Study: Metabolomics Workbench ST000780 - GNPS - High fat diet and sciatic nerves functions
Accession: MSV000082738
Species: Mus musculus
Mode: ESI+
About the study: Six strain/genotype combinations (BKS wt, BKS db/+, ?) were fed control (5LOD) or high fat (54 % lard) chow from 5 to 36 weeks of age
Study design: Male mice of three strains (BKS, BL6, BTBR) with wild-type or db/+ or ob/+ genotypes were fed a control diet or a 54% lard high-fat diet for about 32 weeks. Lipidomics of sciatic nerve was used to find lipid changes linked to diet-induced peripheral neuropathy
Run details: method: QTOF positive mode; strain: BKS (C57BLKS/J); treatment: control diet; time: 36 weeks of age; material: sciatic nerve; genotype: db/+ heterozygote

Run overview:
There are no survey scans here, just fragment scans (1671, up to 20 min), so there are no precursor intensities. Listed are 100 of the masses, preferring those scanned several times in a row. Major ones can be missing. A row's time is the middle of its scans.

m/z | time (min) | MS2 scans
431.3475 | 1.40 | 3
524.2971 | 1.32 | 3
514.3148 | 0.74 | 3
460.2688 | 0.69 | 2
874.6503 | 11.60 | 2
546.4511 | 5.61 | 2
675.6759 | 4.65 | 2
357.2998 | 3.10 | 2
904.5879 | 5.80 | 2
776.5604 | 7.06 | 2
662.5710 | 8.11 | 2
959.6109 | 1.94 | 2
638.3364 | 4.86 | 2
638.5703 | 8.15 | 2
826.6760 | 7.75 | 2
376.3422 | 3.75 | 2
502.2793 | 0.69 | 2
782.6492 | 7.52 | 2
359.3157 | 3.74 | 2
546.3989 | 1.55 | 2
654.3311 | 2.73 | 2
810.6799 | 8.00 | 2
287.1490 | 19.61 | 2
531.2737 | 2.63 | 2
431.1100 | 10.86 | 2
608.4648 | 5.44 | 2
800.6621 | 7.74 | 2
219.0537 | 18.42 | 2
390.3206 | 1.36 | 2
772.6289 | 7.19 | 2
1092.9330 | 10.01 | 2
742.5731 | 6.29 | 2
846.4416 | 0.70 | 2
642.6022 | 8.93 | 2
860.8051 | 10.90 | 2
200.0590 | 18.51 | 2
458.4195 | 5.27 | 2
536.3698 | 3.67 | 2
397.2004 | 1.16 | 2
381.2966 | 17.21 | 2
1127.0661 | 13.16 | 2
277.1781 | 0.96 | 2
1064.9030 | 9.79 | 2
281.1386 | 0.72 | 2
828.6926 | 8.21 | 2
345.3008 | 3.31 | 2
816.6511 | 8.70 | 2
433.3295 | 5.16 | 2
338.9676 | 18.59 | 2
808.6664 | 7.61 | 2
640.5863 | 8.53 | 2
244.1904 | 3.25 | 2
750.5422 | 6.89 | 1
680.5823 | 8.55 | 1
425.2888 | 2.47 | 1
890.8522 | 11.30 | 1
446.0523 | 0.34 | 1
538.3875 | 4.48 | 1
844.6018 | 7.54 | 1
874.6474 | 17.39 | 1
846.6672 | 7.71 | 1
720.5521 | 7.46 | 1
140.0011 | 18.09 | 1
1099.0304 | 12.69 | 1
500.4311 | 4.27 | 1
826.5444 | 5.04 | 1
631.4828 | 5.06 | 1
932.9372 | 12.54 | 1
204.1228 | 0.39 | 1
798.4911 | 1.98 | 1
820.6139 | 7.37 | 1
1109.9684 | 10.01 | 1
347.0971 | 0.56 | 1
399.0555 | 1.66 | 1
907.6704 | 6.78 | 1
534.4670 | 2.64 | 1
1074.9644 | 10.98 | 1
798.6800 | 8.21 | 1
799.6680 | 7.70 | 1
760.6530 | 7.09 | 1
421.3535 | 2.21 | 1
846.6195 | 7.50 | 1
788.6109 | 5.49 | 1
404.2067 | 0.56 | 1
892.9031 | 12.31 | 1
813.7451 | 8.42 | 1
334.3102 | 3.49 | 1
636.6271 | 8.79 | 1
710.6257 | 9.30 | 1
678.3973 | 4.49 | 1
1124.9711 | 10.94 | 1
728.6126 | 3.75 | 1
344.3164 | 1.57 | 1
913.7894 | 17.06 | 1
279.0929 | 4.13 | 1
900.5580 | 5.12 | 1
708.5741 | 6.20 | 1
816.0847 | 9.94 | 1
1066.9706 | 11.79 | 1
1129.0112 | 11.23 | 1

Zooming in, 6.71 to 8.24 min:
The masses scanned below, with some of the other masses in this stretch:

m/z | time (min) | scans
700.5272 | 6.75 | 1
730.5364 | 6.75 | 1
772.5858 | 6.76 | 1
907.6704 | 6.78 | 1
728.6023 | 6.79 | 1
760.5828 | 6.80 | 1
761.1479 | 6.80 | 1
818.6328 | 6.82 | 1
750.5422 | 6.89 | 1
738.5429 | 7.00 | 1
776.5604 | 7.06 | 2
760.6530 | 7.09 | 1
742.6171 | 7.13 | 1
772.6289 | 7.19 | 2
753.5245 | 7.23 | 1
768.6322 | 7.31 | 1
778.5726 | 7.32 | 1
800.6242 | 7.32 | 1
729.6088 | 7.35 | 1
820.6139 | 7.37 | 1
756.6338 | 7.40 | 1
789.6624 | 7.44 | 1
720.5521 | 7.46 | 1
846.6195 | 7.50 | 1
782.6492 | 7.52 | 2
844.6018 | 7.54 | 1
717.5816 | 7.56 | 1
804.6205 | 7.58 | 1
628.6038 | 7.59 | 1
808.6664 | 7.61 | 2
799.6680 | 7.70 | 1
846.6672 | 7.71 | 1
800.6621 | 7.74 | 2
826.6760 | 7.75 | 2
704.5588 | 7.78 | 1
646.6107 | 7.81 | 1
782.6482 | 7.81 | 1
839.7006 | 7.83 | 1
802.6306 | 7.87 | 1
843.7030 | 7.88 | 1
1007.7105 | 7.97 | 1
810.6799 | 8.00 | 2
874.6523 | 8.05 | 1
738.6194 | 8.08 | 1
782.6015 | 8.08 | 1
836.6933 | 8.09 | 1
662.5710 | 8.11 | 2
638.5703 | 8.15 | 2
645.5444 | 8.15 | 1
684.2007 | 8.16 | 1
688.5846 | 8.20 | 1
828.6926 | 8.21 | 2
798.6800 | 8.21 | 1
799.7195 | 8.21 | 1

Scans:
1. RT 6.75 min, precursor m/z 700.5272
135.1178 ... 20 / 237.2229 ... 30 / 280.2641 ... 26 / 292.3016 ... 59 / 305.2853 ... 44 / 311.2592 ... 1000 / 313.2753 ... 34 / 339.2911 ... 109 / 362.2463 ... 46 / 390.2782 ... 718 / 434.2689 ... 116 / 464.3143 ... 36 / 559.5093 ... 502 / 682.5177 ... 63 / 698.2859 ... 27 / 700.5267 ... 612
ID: Ion formula C39H75NO7P+; adduct and structure open.
Fragment ions:
  700.5267 = C39H75NO7P+ (precursor)
  682.5177 = C39H73NO6P+ (loss of H2O)
  559.5093 = C37H67O3+ (loss of C2H8NO4P)
  434.2689 = C21H41NO6P+
  390.2782 = C20H41NO4P+
  339.2911 = C21H39O3+
  311.2592 = C19H35O3+
  305.2853 = C21H37O+
  292.3016 = C20H38N+

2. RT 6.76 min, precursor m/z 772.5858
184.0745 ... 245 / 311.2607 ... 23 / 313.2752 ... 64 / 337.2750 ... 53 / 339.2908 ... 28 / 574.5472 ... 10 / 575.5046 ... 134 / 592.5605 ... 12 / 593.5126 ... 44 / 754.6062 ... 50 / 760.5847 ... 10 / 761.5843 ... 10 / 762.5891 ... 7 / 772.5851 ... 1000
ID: Level 4: C43H83NO8P+.
Fragment ions:
  772.5851 = C43H83NO8P+ (precursor)
  593.5126 = C37H69O5+ (loss of C6H14NO3P)
  575.5046 = C37H67O4+ (loss of C6H16NO4P)
  339.2908 = C21H39O3+
  337.2750 = C21H37O3+
  313.2752 = C19H37O3+
  311.2607 = C19H35O3+
  184.0745 = C5H15NO4P+

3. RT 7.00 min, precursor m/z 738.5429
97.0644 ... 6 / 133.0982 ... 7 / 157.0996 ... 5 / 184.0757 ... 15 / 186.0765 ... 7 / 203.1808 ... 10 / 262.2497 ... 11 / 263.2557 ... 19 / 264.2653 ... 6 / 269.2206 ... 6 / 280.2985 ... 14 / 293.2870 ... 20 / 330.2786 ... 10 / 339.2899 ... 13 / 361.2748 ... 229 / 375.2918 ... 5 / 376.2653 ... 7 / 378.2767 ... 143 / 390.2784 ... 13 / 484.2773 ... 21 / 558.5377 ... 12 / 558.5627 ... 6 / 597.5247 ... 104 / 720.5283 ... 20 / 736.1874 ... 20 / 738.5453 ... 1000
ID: Ion formula C42H77NO7P+; adduct and structure open. Class: Glycerophospholipids.
Fragment ions:
  738.5453 = C42H77NO7P+ (precursor)
  597.5247 = C40H69O3+ (loss of C2H8NO4P)
  378.2767 = C19H41NO4P+
  361.2748 = C23H37O3+
  339.2899 = C21H39O3+
  330.2786 = C22H36NO+
  203.1808 = C15H23+
  184.0757 = C12H10NO+

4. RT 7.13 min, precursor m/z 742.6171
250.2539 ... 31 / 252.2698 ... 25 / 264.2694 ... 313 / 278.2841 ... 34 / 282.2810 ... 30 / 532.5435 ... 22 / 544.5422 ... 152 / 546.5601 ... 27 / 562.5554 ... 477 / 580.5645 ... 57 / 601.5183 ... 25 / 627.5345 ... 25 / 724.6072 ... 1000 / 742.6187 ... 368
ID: The fragments point to hexosylceramide: HexCer 18:1;O2/19:0, C43H83NO8, [M+H]+. Double-bond positions are not determined.
Fragment ions:
  742.6187 = C43H84NO8+ (precursor)
  724.6072 = C43H82NO7+ (loss of H2O)
  580.5645 = C37H74NO3+ (loss of C6H10O5)
  562.5554 = C37H72NO2+ (loss of C6H12O6)
  264.2694 = C18H34N+

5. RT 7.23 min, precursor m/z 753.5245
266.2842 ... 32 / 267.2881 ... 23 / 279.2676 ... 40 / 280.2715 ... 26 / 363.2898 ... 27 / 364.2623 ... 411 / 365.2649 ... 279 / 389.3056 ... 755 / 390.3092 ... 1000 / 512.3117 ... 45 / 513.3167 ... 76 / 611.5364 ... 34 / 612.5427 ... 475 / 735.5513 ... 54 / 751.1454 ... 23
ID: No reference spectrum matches. Candidate ion formulas, none certain: C44H74NaO8+ 0.09.

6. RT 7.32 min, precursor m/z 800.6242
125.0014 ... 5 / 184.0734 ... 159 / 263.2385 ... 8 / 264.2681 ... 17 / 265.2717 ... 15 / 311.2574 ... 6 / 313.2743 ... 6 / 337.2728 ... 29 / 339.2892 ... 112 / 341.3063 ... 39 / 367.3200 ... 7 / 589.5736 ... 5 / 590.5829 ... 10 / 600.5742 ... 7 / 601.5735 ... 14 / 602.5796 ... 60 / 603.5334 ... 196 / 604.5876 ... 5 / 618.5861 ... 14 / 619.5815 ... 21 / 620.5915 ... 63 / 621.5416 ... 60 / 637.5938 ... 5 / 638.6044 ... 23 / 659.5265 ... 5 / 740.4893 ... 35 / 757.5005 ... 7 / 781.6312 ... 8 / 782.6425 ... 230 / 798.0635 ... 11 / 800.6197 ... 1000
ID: Level 3: MGDG 18:1_18:1 | C45H82O10 | [M+NH4]+. Double-bond positions are not determined.
Fragment ions:
  800.6197 = C45H86NO10+ (precursor)
  638.6044 = C44H78O2+•
  620.5915 = C44H76O+•
  619.5815 = C44H75O+
  618.5861 = C40H76NO3+ (loss of C5H10O7)
  603.5334 = C39H71O4+ (loss of C6H15NO6)
  602.5796 = C44H74+•
  601.5735 = C44H73+
  341.3063 = C21H41O3+
  339.2892 = C21H39O3+
  337.2728 = C21H37O3+
  264.2681 = C18H34N+

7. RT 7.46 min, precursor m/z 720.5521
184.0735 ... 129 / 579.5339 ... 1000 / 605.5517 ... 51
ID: Ion formula C39H79NO8P+; adduct and structure open. Class: Glycerophospholipids.
Fragment ions:
  579.5339 = C37H71O4+ (loss of C2H8NO4P)
  184.0735 = C5H15NO4P+

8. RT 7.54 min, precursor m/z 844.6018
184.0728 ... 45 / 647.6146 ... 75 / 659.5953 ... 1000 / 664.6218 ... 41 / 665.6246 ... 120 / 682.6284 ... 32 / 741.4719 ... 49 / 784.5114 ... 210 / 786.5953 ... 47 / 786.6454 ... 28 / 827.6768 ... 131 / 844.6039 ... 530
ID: Lipid: PS 40:2 (C46H86NO10P, [M+H]+).

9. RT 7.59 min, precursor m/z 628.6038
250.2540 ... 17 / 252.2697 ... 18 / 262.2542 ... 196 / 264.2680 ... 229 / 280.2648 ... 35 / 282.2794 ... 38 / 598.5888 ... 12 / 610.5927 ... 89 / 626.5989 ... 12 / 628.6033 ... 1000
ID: Lipid: Cer 42:3;O2 (C42H79NO3, [M+H-H2O]+).
Fragment ions:
  610.5927 = C42H76NO+ (loss of H2O)
  282.2794 = C18H36NO+
  280.2648 = C18H34NO+
  264.2680 = C18H34N+
  262.2542 = C18H32N+
  252.2697 = C17H34N+
  250.2540 = C17H32N+

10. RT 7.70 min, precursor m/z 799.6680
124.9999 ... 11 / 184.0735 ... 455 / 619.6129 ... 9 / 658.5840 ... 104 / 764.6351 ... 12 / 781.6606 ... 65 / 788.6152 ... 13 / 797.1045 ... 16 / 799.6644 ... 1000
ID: [M+H]+ of SM 41:2;O2, C46H91N2O6P (rule-based lipid annotation). Only the total of carbons and double bonds is known.
Fragment ions:
  799.6644 = C46H92N2O6P+ (precursor)
  781.6606 = C46H90N2O5P+ (loss of H2O)
  184.0735 = C5H15NO4P+

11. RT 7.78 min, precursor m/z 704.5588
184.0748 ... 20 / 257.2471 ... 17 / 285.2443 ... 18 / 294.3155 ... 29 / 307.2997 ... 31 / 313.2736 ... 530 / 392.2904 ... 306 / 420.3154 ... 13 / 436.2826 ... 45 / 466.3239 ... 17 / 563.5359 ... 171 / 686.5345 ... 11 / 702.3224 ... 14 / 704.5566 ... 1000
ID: Ion formula C39H79NO7P+; adduct and structure open.
Fragment ions:
  704.5566 = C39H79NO7P+ (precursor)
  436.2826 = C21H43NO6P+
  313.2736 = C19H37O3+
  307.2997 = C21H39O+
  294.3155 = C20H40N+

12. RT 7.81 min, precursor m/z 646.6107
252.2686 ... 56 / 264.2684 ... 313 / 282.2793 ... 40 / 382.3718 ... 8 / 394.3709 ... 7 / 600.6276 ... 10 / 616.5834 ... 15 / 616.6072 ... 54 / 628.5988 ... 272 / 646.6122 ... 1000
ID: ceramide; Cer 18:1;O2/24:2; C42H79NO3; [M+H]+. Double-bond positions are not determined.
Fragment ions:
  646.6122 = C42H80NO3+ (precursor)
  616.6072 = C41H78NO2+ (loss of CH2O)
  282.2793 = C18H36NO+
  264.2684 = C18H34N+
  252.2686 = C17H34N+

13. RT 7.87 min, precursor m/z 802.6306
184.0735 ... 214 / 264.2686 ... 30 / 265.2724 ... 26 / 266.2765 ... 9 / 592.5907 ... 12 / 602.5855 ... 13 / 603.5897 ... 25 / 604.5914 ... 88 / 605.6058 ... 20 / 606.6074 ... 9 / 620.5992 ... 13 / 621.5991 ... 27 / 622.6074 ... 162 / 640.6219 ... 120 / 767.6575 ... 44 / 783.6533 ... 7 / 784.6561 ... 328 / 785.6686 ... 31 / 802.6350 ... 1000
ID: Fragments are those of a phosphatidylcholine. Mass fits PC 37:1, C45H88NO8P, as [M+H]+.
Fragment ions:
  802.6350 = C45H89NO8P+ (precursor)
  640.6219 = C40H82NO4+ (loss of C5H7O4P)
  621.5991 = C44H77O+
  605.6058 = C44H77+
  604.5914 = C44H76+•
  264.2686 = C18H34N+
  184.0735 = C5H15NO4P+

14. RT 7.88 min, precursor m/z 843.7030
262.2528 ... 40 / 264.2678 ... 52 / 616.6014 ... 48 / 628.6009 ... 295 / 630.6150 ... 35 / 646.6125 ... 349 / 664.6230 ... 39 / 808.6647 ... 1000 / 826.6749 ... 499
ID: Lipid HexCer 42:2;O3 (C48H91NO9, [M+NH4]+); chains and positions are not fixed.
Fragment ions:
  826.6749 = C48H92NO9+ (loss of NH3)
  808.6647 = C48H90NO8+ (loss of H2O + NH3)
  646.6125 = C42H80NO3+ (loss of C6H15NO6)
  616.6014 = C41H78NO2+
  264.2678 = C18H34N+

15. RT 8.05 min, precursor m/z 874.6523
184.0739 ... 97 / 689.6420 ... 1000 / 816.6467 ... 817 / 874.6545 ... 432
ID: C48H93NO10P+; most likely C48H92NO10P as [M+H]+. No structure assigned.
Fragment ions:
  874.6545 = C48H93NO10P+ (precursor)
  816.6467 = C46H91NO8P+ (loss of C2H2O2)
  184.0739 = C5H15NO4P+

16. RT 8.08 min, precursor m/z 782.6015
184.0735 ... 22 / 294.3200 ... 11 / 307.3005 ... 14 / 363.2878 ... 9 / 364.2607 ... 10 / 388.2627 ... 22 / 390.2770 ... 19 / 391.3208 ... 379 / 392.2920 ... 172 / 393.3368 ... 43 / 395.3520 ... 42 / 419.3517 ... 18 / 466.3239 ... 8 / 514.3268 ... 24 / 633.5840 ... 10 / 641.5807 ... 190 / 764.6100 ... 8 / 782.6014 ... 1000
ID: Ion formula C45H85NO7P+; adduct and structure open. Class: Glycerophospholipids.
Fragment ions:
  782.6014 = C45H85NO7P+ (precursor)
  514.3268 = C27H49NO6P+
  419.3517 = C27H47O3+
  395.3520 = C25H47O3+
  393.3368 = C25H45O3+
  392.2920 = C20H43NO4P+
  391.3208 = C25H43O3+
  390.2770 = C20H41NO4P+
  184.0735 = C5H15NO4P+

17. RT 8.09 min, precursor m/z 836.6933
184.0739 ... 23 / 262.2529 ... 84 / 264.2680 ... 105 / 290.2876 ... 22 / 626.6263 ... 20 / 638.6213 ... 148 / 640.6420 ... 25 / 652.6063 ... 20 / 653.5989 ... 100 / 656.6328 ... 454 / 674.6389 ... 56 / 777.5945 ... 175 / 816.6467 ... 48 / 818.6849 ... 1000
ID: C50H94NO8+; most likely C50H93NO8 as [M+H]+. No structure assigned.
Fragment ions:
  818.6849 = C50H92NO7+ (loss of H2O)
  264.2680 = C18H34N+
  262.2529 = C18H32N+

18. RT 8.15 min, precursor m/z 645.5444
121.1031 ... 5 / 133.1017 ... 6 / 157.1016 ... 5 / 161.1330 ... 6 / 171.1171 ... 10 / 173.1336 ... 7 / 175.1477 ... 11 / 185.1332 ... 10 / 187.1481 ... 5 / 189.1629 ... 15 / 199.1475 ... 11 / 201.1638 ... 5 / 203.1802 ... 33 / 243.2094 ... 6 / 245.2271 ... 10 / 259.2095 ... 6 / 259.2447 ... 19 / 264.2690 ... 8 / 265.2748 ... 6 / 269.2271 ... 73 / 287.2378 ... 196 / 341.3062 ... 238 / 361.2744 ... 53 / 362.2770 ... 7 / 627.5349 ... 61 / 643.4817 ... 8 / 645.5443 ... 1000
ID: Ion formula C41H73O5+; adduct and structure open.
Fragment ions:
  645.5443 = C41H73O5+ (precursor)
  627.5349 = C41H71O4+ (loss of H2O)
  361.2744 = C23H37O3+
  341.3062 = C21H41O3+
  287.2378 = C20H31O+
  269.2271 = C20H29+
  245.2271 = C18H29+
  203.1802 = C15H23+
  199.1475 = C15H19+
  189.1629 = C14H21+
  185.1332 = C14H17+
  175.1477 = C13H19+
  171.1171 = C13H15+

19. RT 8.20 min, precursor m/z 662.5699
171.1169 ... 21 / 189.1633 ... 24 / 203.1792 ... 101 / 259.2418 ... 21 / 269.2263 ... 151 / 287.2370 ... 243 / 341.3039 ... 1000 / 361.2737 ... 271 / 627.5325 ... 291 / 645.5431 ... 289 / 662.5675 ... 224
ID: Level 3: DG 18:0_20:4 | C41H72O5 | [M+NH4]+.
Fragment ions:
  662.5675 = C41H76NO5+ (precursor)
  645.5431 = C41H73O5+ (loss of NH3)
  627.5325 = C41H71O4+ (loss of H2O + NH3)
  361.2737 = C23H37O3+
  341.3039 = C21H41O3+
  287.2370 = C20H31O+
  269.2263 = C20H29+
  203.1792 = C15H23+

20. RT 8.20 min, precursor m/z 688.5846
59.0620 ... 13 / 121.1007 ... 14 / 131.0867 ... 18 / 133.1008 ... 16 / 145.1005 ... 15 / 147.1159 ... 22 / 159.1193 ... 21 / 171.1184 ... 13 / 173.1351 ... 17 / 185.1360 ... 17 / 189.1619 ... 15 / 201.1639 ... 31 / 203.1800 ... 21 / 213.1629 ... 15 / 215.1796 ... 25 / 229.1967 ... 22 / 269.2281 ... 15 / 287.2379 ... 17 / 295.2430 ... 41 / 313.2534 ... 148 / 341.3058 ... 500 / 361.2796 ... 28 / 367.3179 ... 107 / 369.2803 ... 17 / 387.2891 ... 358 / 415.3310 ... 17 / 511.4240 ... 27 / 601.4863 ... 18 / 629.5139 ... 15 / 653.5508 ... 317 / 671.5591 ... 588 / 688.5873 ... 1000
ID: C43H78NO5+; most likely C43H74O5 as [M+NH4]+. No structure assigned.
Fragment ions:
  688.5873 = C43H78NO5+ (precursor)
  671.5591 = C43H75O5+ (loss of NH3)
  653.5508 = C43H73O4+ (loss of H2O + NH3)
  387.2891 = C25H39O3+
  341.3058 = C21H41O3+
  313.2534 = C22H33O+
  295.2430 = C22H31+
  215.1796 = C16H23+
  201.1639 = C15H21+

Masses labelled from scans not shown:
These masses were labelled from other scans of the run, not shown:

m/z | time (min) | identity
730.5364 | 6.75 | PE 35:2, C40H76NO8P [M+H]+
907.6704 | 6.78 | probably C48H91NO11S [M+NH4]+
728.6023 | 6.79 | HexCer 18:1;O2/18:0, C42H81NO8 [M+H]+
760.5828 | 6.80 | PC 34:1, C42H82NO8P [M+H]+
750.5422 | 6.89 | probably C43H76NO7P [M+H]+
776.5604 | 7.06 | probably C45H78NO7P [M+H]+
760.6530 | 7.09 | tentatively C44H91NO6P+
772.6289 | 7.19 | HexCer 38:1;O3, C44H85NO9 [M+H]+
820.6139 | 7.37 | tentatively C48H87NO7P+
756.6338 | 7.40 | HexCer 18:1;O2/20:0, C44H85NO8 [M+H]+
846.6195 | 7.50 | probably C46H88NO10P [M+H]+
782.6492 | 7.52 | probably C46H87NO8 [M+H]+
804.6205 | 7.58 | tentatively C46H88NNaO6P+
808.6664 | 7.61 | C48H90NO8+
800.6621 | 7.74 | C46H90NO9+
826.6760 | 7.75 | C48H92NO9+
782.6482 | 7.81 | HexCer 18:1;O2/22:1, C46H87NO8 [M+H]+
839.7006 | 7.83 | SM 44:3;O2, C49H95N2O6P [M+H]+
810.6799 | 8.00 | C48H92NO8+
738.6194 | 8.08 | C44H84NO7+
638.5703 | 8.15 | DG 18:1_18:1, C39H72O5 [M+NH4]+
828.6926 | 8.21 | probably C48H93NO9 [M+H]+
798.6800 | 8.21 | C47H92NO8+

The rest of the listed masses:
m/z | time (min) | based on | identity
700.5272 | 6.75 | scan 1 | C39H75NO7P+
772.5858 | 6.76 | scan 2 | C43H83NO8P+
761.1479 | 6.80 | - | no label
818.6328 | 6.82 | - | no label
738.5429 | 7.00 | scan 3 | C42H77NO7P+
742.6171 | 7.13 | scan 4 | HexCer 18:1;O2/19:0, C43H83NO8 [M+H]+
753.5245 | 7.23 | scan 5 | no label
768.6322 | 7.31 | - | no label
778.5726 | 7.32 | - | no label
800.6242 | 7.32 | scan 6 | MGDG 18:1_18:1, C45H82O10 [M+NH4]+
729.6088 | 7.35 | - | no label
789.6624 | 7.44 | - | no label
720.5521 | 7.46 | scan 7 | C39H79NO8P+
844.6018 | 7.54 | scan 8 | PS 40:2, C46H86NO10P [M+H]+
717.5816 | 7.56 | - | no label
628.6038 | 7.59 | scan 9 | Cer 42:3;O2, C42H79NO3 [M+H-H2O]+
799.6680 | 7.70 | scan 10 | SM 41:2;O2, C46H91N2O6P [M+H]+
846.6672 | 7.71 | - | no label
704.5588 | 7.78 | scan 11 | C39H79NO7P+
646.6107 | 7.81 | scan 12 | Cer 18:1;O2/24:2, C42H79NO3 [M+H]+
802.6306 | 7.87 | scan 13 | PC 37:1, C45H88NO8P [M+H]+
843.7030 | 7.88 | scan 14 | HexCer 42:2;O3, C48H91NO9 [M+NH4]+
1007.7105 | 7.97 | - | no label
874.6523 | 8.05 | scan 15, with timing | probably C48H92NO10P [M+H]+, though it may just be [M+K]+ of the molecule that gives 836.6933 (C50H93NO8)
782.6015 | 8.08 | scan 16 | C45H85NO7P+
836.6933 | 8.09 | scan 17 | probably C50H93NO8 [M+H]+
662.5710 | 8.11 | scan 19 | DG 18:0_20:4, C41H72O5 [M+NH4]+
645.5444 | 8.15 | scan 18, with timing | probably [M+H]+ of the molecule that gives 662.5710 (DG 18:0_20:4)
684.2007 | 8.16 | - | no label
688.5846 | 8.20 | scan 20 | probably C43H74O5 [M+NH4]+
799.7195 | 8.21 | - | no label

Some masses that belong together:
- At 8.11 min, 2 masses probably come from one molecule, DG 18:0_20:4 (C41H72O5): 662.5710 [M+NH4]+ and 645.5444 [M+H]+.